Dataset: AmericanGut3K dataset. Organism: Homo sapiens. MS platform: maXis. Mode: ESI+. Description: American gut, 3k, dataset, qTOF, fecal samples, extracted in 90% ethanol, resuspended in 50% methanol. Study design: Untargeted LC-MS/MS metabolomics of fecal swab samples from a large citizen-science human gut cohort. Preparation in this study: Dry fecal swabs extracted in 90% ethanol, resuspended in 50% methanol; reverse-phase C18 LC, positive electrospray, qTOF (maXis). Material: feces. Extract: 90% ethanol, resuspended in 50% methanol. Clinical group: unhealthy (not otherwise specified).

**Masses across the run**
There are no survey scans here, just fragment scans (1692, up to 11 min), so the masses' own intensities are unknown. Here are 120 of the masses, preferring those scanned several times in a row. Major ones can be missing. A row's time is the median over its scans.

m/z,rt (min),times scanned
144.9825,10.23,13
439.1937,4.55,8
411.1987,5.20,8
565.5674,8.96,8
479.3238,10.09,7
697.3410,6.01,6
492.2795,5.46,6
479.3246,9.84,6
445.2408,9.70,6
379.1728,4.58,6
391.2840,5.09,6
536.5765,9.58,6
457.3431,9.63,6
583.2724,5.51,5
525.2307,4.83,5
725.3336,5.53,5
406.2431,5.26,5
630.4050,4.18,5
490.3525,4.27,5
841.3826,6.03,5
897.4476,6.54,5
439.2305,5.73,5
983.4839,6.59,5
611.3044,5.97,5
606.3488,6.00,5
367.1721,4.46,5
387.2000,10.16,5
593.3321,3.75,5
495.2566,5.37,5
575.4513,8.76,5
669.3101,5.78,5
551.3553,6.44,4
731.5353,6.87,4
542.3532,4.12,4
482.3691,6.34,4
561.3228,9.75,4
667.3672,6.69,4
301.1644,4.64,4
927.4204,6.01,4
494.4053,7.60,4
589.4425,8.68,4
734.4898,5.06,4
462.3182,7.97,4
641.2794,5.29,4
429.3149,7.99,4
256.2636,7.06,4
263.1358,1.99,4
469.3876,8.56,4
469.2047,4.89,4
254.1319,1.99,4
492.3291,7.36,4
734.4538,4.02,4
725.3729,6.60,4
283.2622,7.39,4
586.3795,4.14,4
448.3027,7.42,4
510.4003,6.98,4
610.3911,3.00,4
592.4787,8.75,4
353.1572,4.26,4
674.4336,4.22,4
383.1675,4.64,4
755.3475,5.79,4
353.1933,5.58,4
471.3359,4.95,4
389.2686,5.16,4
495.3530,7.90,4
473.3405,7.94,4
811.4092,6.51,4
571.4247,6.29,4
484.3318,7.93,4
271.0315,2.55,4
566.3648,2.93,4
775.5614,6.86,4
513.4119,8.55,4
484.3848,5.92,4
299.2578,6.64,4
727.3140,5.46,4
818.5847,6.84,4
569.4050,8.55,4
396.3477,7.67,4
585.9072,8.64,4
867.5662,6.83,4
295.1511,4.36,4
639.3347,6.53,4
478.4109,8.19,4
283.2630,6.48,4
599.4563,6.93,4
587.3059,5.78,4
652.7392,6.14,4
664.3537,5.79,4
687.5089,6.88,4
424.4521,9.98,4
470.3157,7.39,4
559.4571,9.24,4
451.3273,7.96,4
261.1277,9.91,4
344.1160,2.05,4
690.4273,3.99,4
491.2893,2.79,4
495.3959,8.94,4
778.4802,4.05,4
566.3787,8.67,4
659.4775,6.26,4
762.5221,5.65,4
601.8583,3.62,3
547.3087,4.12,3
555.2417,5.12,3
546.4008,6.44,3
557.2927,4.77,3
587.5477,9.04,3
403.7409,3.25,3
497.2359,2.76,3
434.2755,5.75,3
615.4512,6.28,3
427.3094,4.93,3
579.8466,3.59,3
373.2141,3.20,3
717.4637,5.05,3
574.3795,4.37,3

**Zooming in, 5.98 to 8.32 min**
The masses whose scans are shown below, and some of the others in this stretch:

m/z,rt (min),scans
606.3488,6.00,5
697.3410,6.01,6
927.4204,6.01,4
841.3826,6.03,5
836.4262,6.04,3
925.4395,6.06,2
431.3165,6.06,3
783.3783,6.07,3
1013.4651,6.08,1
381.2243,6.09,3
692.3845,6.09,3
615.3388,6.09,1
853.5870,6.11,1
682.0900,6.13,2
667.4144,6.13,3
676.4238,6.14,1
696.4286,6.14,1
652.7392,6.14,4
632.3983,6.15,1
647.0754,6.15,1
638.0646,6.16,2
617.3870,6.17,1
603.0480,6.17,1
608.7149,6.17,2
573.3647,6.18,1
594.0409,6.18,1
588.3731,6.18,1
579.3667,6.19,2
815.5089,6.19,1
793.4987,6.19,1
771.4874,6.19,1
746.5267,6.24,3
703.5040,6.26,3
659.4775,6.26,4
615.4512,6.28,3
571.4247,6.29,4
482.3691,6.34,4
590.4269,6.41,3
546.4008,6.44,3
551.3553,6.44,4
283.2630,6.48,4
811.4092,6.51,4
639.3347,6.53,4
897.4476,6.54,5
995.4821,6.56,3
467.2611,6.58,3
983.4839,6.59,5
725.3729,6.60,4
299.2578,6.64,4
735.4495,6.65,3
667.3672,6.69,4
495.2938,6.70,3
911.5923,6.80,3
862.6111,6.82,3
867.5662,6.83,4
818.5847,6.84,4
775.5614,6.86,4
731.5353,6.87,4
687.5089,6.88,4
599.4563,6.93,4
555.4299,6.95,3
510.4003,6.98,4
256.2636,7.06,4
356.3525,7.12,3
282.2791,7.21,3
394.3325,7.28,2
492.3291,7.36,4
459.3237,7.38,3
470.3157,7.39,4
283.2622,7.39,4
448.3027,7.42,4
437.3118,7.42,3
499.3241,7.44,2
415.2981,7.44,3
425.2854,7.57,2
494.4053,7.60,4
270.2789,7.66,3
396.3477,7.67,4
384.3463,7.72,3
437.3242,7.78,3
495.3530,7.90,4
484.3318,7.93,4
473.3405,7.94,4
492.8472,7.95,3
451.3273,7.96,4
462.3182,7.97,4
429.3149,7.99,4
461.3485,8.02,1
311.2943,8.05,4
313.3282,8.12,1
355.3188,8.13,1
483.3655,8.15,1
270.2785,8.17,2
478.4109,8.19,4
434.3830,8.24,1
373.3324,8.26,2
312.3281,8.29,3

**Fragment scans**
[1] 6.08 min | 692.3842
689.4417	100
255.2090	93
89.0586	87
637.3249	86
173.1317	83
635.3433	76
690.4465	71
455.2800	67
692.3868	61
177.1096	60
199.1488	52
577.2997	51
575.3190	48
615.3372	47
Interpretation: Best ion formula, uncertain: C33H58NO14+. This scan alone may not settle the call. (p = 0.84).
Annotated peaks: 692.3868: C33H58NO14+ (precursor); 637.3249: C29H51NO14+•; 615.3372: C31H51O12+ (loss of C2H7NO2); 577.2997: C31H45O10+; 575.3190: C32H47O9+; 255.2090: C19H27+; 199.1488: C15H19+; 173.1317: C13H17+; 89.0586: C4H9O2+

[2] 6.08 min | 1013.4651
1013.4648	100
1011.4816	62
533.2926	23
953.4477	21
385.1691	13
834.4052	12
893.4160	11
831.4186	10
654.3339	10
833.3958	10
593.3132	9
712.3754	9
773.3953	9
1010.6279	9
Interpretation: Precursor loses C6H12O6 to 833.3958. Formula: undetermined. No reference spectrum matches.

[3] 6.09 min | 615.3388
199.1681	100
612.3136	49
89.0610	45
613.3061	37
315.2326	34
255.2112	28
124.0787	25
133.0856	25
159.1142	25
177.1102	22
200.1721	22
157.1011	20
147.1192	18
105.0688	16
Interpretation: Best ion formula, uncertain: C31H51O12+. This scan alone may not settle the call.

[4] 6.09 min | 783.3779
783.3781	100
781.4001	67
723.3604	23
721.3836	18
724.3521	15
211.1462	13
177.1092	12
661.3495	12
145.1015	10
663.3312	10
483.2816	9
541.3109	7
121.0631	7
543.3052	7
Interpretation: Low-mass fragments fit 145.1015 C11H13+. Formula: undetermined. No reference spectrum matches.

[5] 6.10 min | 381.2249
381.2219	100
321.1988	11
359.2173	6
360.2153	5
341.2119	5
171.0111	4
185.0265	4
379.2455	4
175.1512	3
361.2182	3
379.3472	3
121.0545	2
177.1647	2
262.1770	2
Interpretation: Best ion formula, uncertain: C19H34NaO6+. This scan alone may not settle the call.

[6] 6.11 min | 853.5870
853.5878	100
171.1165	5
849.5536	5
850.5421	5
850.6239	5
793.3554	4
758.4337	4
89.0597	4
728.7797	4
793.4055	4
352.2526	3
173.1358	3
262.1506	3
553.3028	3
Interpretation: Best ion formula, uncertain: C42H86NaO15+. This ion alone may not settle the call.

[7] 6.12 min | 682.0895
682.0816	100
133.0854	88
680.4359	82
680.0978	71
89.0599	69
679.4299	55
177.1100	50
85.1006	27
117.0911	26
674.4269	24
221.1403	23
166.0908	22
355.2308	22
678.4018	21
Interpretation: Low-mass fragments fit 117.0911 C6H13O2+, 89.0599 C4H9O2+, 85.1006 C6H13+. Formula: undetermined. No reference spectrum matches.

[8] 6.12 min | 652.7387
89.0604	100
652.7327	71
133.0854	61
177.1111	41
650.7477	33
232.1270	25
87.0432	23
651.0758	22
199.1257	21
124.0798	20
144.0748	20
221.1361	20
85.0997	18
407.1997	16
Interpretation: Low-mass fragments fit 89.0604 C4H9O2+, 87.0432 C4H7O2+. Formula: undetermined. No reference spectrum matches.

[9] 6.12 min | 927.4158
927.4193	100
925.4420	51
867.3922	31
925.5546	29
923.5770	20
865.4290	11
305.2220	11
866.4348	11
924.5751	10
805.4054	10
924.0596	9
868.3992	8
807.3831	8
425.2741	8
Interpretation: Precursor loses C2H4O2 to 867.3922. Formula: undetermined. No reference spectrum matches.

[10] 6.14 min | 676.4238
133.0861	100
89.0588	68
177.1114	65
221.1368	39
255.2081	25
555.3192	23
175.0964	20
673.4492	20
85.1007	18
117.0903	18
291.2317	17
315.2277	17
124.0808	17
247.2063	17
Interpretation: Likely formula C34H58O12 ([M+NH4]+, ion C34H62NO12+). This scan alone may not settle the call. (p = 0.72).
Annotated peaks: 291.2317: C19H31O2+; 247.2063: C17H27O+; 221.1368: C10H21O5+; 175.0964: C8H15O4+; 117.0903: C6H13O2+; 89.0588: C4H9O2+; 85.1007: C6H13+

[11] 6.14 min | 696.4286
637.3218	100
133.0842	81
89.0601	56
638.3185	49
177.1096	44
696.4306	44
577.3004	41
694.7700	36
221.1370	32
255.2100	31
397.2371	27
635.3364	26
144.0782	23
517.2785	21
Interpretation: Low-mass fragments fit 89.0601 C4H9O2+. Formula: undetermined. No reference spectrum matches.

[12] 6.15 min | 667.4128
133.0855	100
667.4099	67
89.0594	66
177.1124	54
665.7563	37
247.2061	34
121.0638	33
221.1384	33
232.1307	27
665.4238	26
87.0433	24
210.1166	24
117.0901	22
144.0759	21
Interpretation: Low-mass fragments fit 144.0759 C5H10N3O2+, 89.0594 C4H9O2+, 87.0433 C4H7O2+. Formula: undetermined. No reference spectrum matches.

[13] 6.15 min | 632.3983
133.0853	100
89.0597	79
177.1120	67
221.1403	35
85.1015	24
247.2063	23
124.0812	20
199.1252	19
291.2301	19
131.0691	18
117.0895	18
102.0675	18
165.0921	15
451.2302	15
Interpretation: Low-mass fragments fit 89.0597 C4H9O2+, 85.1015 C6H13+. Formula: undetermined. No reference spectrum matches.

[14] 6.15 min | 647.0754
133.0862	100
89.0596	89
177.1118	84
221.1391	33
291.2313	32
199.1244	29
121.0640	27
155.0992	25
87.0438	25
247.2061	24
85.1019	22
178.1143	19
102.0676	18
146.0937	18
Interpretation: Low-mass fragments fit 89.0596 C4H9O2+, 87.0438 C4H7O2+, 85.1019 C6H13+. Formula: undetermined. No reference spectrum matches.

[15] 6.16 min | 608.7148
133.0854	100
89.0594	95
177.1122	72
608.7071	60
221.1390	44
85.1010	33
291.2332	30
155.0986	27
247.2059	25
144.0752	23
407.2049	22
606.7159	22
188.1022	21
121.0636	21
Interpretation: Low-mass fragments fit 89.0594 C4H9O2+, 85.1010 C6H13+. Formula: undetermined. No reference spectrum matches.

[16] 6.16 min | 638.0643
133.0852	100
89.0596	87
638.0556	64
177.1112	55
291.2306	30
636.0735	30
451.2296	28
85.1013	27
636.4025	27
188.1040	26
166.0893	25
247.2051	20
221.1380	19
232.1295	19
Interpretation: Low-mass fragments fit 89.0596 C4H9O2+, 85.1013 C6H13+. Formula: undetermined. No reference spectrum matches.

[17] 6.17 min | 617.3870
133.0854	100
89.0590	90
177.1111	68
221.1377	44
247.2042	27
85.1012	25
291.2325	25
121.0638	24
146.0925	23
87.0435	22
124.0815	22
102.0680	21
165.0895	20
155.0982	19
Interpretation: Low-mass fragments fit 89.0590 C4H9O2+, 87.0435 C4H7O2+, 85.1012 C6H13+. Formula: undetermined. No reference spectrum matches.

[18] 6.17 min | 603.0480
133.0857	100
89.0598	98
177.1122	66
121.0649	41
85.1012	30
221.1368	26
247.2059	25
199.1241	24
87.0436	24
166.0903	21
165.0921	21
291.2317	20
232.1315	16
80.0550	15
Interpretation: Low-mass fragments fit 121.0649 C8H9O+, 89.0598 C4H9O2+, 87.0436 C4H7O2+, 85.1012 C6H13+. Formula: undetermined. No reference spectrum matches.

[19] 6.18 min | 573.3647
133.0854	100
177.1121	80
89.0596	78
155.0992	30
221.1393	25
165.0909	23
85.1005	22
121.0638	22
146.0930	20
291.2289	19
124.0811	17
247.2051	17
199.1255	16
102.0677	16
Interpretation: Likely formula C30H52O10 ([M+H]+, ion C30H53O10+). (p = 0.85).
Annotated peaks: 247.2051: C17H27O+; 221.1393: C10H21O5+; 165.0909: C10H13O2+; 121.0638: C8H9O+; 89.0596: C4H9O2+; 85.1005: C6H13+

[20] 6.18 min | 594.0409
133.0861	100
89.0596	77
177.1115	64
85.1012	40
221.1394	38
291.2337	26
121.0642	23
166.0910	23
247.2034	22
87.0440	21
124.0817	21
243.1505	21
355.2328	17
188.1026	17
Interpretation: Low-mass fragments fit 89.0596 C4H9O2+, 87.0440 C4H7O2+, 85.1012 C6H13+. Formula: undetermined. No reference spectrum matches.

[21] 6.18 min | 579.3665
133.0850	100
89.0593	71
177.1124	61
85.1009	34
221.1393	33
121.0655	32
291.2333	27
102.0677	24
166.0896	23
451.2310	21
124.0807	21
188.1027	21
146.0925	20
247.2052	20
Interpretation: Low-mass fragments fit 121.0655 C8H9O+, 89.0593 C4H9O2+, 85.1009 C6H13+. Formula: undetermined. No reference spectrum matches.

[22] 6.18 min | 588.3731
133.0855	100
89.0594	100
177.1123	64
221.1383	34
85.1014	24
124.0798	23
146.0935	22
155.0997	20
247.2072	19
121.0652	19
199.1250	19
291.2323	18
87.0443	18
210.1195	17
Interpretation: Low-mass fragments fit 121.0652 C8H9O+, 89.0594 C4H9O2+, 87.0443 C4H7O2+, 85.1014 C6H13+. Formula: undetermined. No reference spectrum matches.

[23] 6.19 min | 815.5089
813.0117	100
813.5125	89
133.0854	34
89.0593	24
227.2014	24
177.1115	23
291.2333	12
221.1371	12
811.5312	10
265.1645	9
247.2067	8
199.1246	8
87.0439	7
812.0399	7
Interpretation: Low-mass fragments fit 89.0593 C4H9O2+, 87.0439 C4H7O2+. Formula: undetermined. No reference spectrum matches.

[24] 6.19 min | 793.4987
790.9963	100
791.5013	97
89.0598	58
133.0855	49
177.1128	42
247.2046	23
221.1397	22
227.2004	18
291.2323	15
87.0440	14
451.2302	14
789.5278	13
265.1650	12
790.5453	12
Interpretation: Low-mass fragments fit 89.0598 C4H9O2+, 87.0440 C4H7O2+. Formula: undetermined. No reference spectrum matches.

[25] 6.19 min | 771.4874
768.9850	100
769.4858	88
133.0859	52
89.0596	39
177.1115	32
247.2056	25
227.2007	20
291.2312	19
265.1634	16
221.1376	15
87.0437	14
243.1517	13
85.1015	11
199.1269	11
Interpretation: Best ion formula, uncertain: C39H72NaO13+. This scan alone may not settle the call. (p = 0.71).
Annotated peaks: 291.2312: C19H31O2+; 265.1634: C12H25O6+; 247.2056: C17H27O+; 227.2007: C14H27O2+; 221.1376: C10H21O5+; 89.0596: C4H9O2+; 87.0437: C4H7O2+; 85.1015: C6H13+
Possible structures for C39H72O13 [M+Na]+ (probability): CCCCCCCCCc1ccc(OCCOCCOCCOCCOCCOCCOCCOCCOCCOCCOCCOCCO)cc1 30%; CCCCCCC(C)(C)c1ccc(OCCOCCOCCOCCOCCOCCOCCOCCOCCOCCOCCOCCO)cc1 5%; other 65%

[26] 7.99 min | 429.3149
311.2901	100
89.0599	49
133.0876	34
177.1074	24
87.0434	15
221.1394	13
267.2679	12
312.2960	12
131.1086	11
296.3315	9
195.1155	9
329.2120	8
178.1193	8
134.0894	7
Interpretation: Low-mass fragments fit 89.0599 C4H9O2+, 87.0434 C4H7O2+. Formula: undetermined. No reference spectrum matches.

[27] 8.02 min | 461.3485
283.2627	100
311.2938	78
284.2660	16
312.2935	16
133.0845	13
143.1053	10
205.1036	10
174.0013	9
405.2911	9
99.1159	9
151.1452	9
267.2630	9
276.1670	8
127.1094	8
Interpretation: Best ion formula, uncertain: C25H49O7+. This scan alone may not settle the call. (p = 0.71).
Annotated peaks: 311.2938: C20H39O2+ (loss of C5H10O5); 283.2627: C18H35O2+ (loss of C7H14O5); 99.1159: C7H15+

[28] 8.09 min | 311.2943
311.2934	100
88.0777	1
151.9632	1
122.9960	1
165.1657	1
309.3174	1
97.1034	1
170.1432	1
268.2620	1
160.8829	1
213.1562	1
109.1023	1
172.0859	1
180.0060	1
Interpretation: Best ion formula, uncertain: C20H39O2+.

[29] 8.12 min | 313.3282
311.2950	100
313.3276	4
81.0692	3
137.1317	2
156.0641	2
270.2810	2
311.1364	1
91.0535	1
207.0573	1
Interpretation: Best ion formula, uncertain: C20H42NO+. What was isolated is the M+1 isotope of that ion.

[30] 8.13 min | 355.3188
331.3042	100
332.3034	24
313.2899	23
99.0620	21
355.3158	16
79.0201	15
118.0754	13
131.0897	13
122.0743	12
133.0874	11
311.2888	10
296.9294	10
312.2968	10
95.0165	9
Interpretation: Best ion formula, uncertain: C22H43O3+. This scan alone may not settle the call. Some main peaks are unassigned, so the spectrum may be mixed.

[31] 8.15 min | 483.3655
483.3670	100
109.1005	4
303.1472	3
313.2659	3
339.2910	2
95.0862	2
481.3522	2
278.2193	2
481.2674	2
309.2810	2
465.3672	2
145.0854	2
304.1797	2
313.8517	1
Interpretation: Best ion formula, uncertain: C26H52NaO6+. This scan alone may not settle the call.

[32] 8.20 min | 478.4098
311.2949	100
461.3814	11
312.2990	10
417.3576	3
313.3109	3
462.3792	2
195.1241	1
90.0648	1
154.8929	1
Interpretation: Ion formula C26H56NO6+; adduct and structure open. Some main peaks are unassigned, so the spectrum may be mixed.

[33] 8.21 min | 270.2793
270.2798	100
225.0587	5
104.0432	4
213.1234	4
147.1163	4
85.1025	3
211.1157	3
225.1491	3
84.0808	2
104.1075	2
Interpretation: Ion formula C17H36NO+; adduct and structure open. This scan alone may not settle the call.

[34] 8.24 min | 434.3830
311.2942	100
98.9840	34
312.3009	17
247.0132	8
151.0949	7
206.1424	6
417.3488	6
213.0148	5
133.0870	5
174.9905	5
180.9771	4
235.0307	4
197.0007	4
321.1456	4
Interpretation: Ion formula C24H52NO5+; adduct and structure open. Some main peaks are unassigned, so the spectrum may be mixed.

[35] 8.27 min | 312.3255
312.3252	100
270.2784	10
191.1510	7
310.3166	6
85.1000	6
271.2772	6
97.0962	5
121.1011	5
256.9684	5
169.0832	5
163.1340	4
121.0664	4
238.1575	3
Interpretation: Best ion formula, uncertain: C20H42NO+.

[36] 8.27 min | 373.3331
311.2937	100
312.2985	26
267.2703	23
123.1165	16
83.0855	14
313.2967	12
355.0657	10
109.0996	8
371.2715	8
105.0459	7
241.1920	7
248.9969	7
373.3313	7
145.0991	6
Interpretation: Tentatively 2-(2-hydroxyethoxy)ethyl octadecanoate, CCCCCCCCCCCCCCCCCC(=O)OCCOCCO or a related isomer (C22H44O4, [M+H]+). This scan alone may not settle the call. (p = 0.50).
Annotated peaks: 373.3313: C22H45O4+ (precursor); 311.2937: C20H39O2+ (loss of C2H6O2); 123.1165: C9H15+; 83.0855: C6H11+

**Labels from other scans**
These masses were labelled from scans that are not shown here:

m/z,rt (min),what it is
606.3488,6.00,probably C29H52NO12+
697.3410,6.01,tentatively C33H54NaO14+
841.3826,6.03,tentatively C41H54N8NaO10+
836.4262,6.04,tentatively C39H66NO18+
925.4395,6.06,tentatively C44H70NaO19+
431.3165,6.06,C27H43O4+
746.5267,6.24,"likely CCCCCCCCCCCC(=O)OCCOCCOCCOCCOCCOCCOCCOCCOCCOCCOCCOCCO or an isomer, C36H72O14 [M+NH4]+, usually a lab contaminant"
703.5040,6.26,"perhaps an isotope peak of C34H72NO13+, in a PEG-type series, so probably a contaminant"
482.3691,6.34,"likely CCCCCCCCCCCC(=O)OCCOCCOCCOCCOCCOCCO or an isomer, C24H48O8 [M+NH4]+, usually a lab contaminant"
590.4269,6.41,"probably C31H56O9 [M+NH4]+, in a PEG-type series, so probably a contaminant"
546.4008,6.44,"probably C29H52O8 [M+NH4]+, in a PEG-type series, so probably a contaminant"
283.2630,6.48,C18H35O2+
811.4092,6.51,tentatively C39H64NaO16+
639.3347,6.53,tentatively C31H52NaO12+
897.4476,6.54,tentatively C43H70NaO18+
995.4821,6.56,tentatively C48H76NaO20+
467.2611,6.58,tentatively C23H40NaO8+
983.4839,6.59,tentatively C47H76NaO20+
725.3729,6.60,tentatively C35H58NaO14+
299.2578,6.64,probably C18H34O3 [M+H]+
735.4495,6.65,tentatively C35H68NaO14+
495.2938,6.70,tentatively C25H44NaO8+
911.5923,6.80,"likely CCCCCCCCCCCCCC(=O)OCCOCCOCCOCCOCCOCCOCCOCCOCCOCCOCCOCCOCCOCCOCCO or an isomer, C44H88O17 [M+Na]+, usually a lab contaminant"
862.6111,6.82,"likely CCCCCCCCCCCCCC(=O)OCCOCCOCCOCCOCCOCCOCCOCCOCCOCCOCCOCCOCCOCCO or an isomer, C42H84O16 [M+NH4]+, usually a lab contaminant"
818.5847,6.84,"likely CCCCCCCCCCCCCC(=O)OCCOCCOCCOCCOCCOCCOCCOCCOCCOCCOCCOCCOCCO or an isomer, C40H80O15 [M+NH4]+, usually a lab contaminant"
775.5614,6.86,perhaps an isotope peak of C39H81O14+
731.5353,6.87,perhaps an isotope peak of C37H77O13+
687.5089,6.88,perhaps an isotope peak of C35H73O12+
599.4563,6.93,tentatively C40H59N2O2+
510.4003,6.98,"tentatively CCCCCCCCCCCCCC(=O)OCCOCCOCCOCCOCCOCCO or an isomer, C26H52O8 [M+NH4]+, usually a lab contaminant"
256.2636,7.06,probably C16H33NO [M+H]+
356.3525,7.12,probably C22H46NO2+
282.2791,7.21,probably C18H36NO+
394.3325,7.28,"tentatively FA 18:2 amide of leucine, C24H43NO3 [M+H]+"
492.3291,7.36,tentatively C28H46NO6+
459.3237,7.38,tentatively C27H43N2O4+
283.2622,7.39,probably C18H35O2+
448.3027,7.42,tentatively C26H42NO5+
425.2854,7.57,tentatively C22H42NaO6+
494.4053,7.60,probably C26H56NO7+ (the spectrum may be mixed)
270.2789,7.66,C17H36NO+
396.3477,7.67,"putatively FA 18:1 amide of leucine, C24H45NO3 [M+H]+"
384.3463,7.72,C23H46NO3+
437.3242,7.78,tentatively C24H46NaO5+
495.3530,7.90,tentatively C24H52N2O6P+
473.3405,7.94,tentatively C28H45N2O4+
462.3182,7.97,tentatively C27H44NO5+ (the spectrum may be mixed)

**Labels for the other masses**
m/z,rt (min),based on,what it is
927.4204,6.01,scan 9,not assigned
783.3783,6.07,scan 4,not assigned
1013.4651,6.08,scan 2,not assigned
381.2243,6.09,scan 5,tentatively C19H34NaO6+
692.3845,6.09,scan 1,tentatively C33H58NO14+
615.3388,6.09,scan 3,tentatively C31H51O12+
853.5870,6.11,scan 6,tentatively C42H86NaO15+
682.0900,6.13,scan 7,not assigned
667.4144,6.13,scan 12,not assigned
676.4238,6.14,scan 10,probably C34H58O12 [M+NH4]+
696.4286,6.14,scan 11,not assigned
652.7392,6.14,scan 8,not assigned
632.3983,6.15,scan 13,not assigned
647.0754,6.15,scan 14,not assigned
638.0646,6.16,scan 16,not assigned
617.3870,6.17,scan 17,not assigned
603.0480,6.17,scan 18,not assigned
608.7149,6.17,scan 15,not assigned
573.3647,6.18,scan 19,probably C30H52O10 [M+H]+
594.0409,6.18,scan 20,not assigned
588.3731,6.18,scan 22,not assigned
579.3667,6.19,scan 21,not assigned
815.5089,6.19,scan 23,not assigned
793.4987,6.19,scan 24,not assigned
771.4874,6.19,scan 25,tentatively C39H72NaO13+
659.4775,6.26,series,"probably a PEG-type polymer or detergent, one of a series with steps of C2H4O"
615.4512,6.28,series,"probably a PEG-type polymer or detergent, one of a series with steps of C2H4O"
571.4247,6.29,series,"probably a PEG-type polymer or detergent, one of a series with steps of C2H4O"
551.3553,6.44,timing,"probably [M+Na]+ of the molecule that gives 546.4008 (C29H52O8), in a PEG-type series, so probably a contaminant"
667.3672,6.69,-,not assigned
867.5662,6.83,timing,"probably [M+Na]+ of the molecule that gives 862.6111 (C42H84O16), usually a lab contaminant"
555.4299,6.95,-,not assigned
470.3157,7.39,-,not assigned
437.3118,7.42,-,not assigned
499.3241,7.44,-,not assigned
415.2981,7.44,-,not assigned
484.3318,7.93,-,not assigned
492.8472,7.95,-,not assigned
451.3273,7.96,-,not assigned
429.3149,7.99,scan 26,not assigned
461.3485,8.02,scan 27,tentatively C25H49O7+
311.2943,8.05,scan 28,tentatively C20H39O2+
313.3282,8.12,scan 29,perhaps an isotope peak of C20H42NO+
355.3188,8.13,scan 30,tentatively C22H43O3+ (the spectrum may be mixed)
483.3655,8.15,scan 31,tentatively C26H52NaO6+
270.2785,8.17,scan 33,probably C17H36NO+
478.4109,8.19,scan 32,probably C26H56NO6+ (the spectrum may be mixed)
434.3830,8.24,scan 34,probably C24H52NO5+ (the spectrum may be mixed)
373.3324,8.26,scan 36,"tentatively 2-(2-hydroxyethoxy)ethyl octadecanoate or an isomer, C22H44O4 [M+H]+, usually a lab contaminant"
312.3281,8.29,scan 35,tentatively C20H42NO+

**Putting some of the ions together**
- At 6.44 min, 2 masses probably come from one molecule, C29H52O8, in a PEG-type series, so probably a contaminant: 546.4008 [M+NH4]+ and 551.3553 [M+Na]+.
- At 6.82 min, 2 masses probably come from one molecule, likely CCCCCCCCCCCCCC(=O)OCCOCCOCCOCCOCCOCCOCCOCCOCCOCCOCCOCCOCCOCCO or an isomer (C42H84O16), usually a lab contaminant: 862.6111 [M+NH4]+ and 867.5662 [M+Na]+.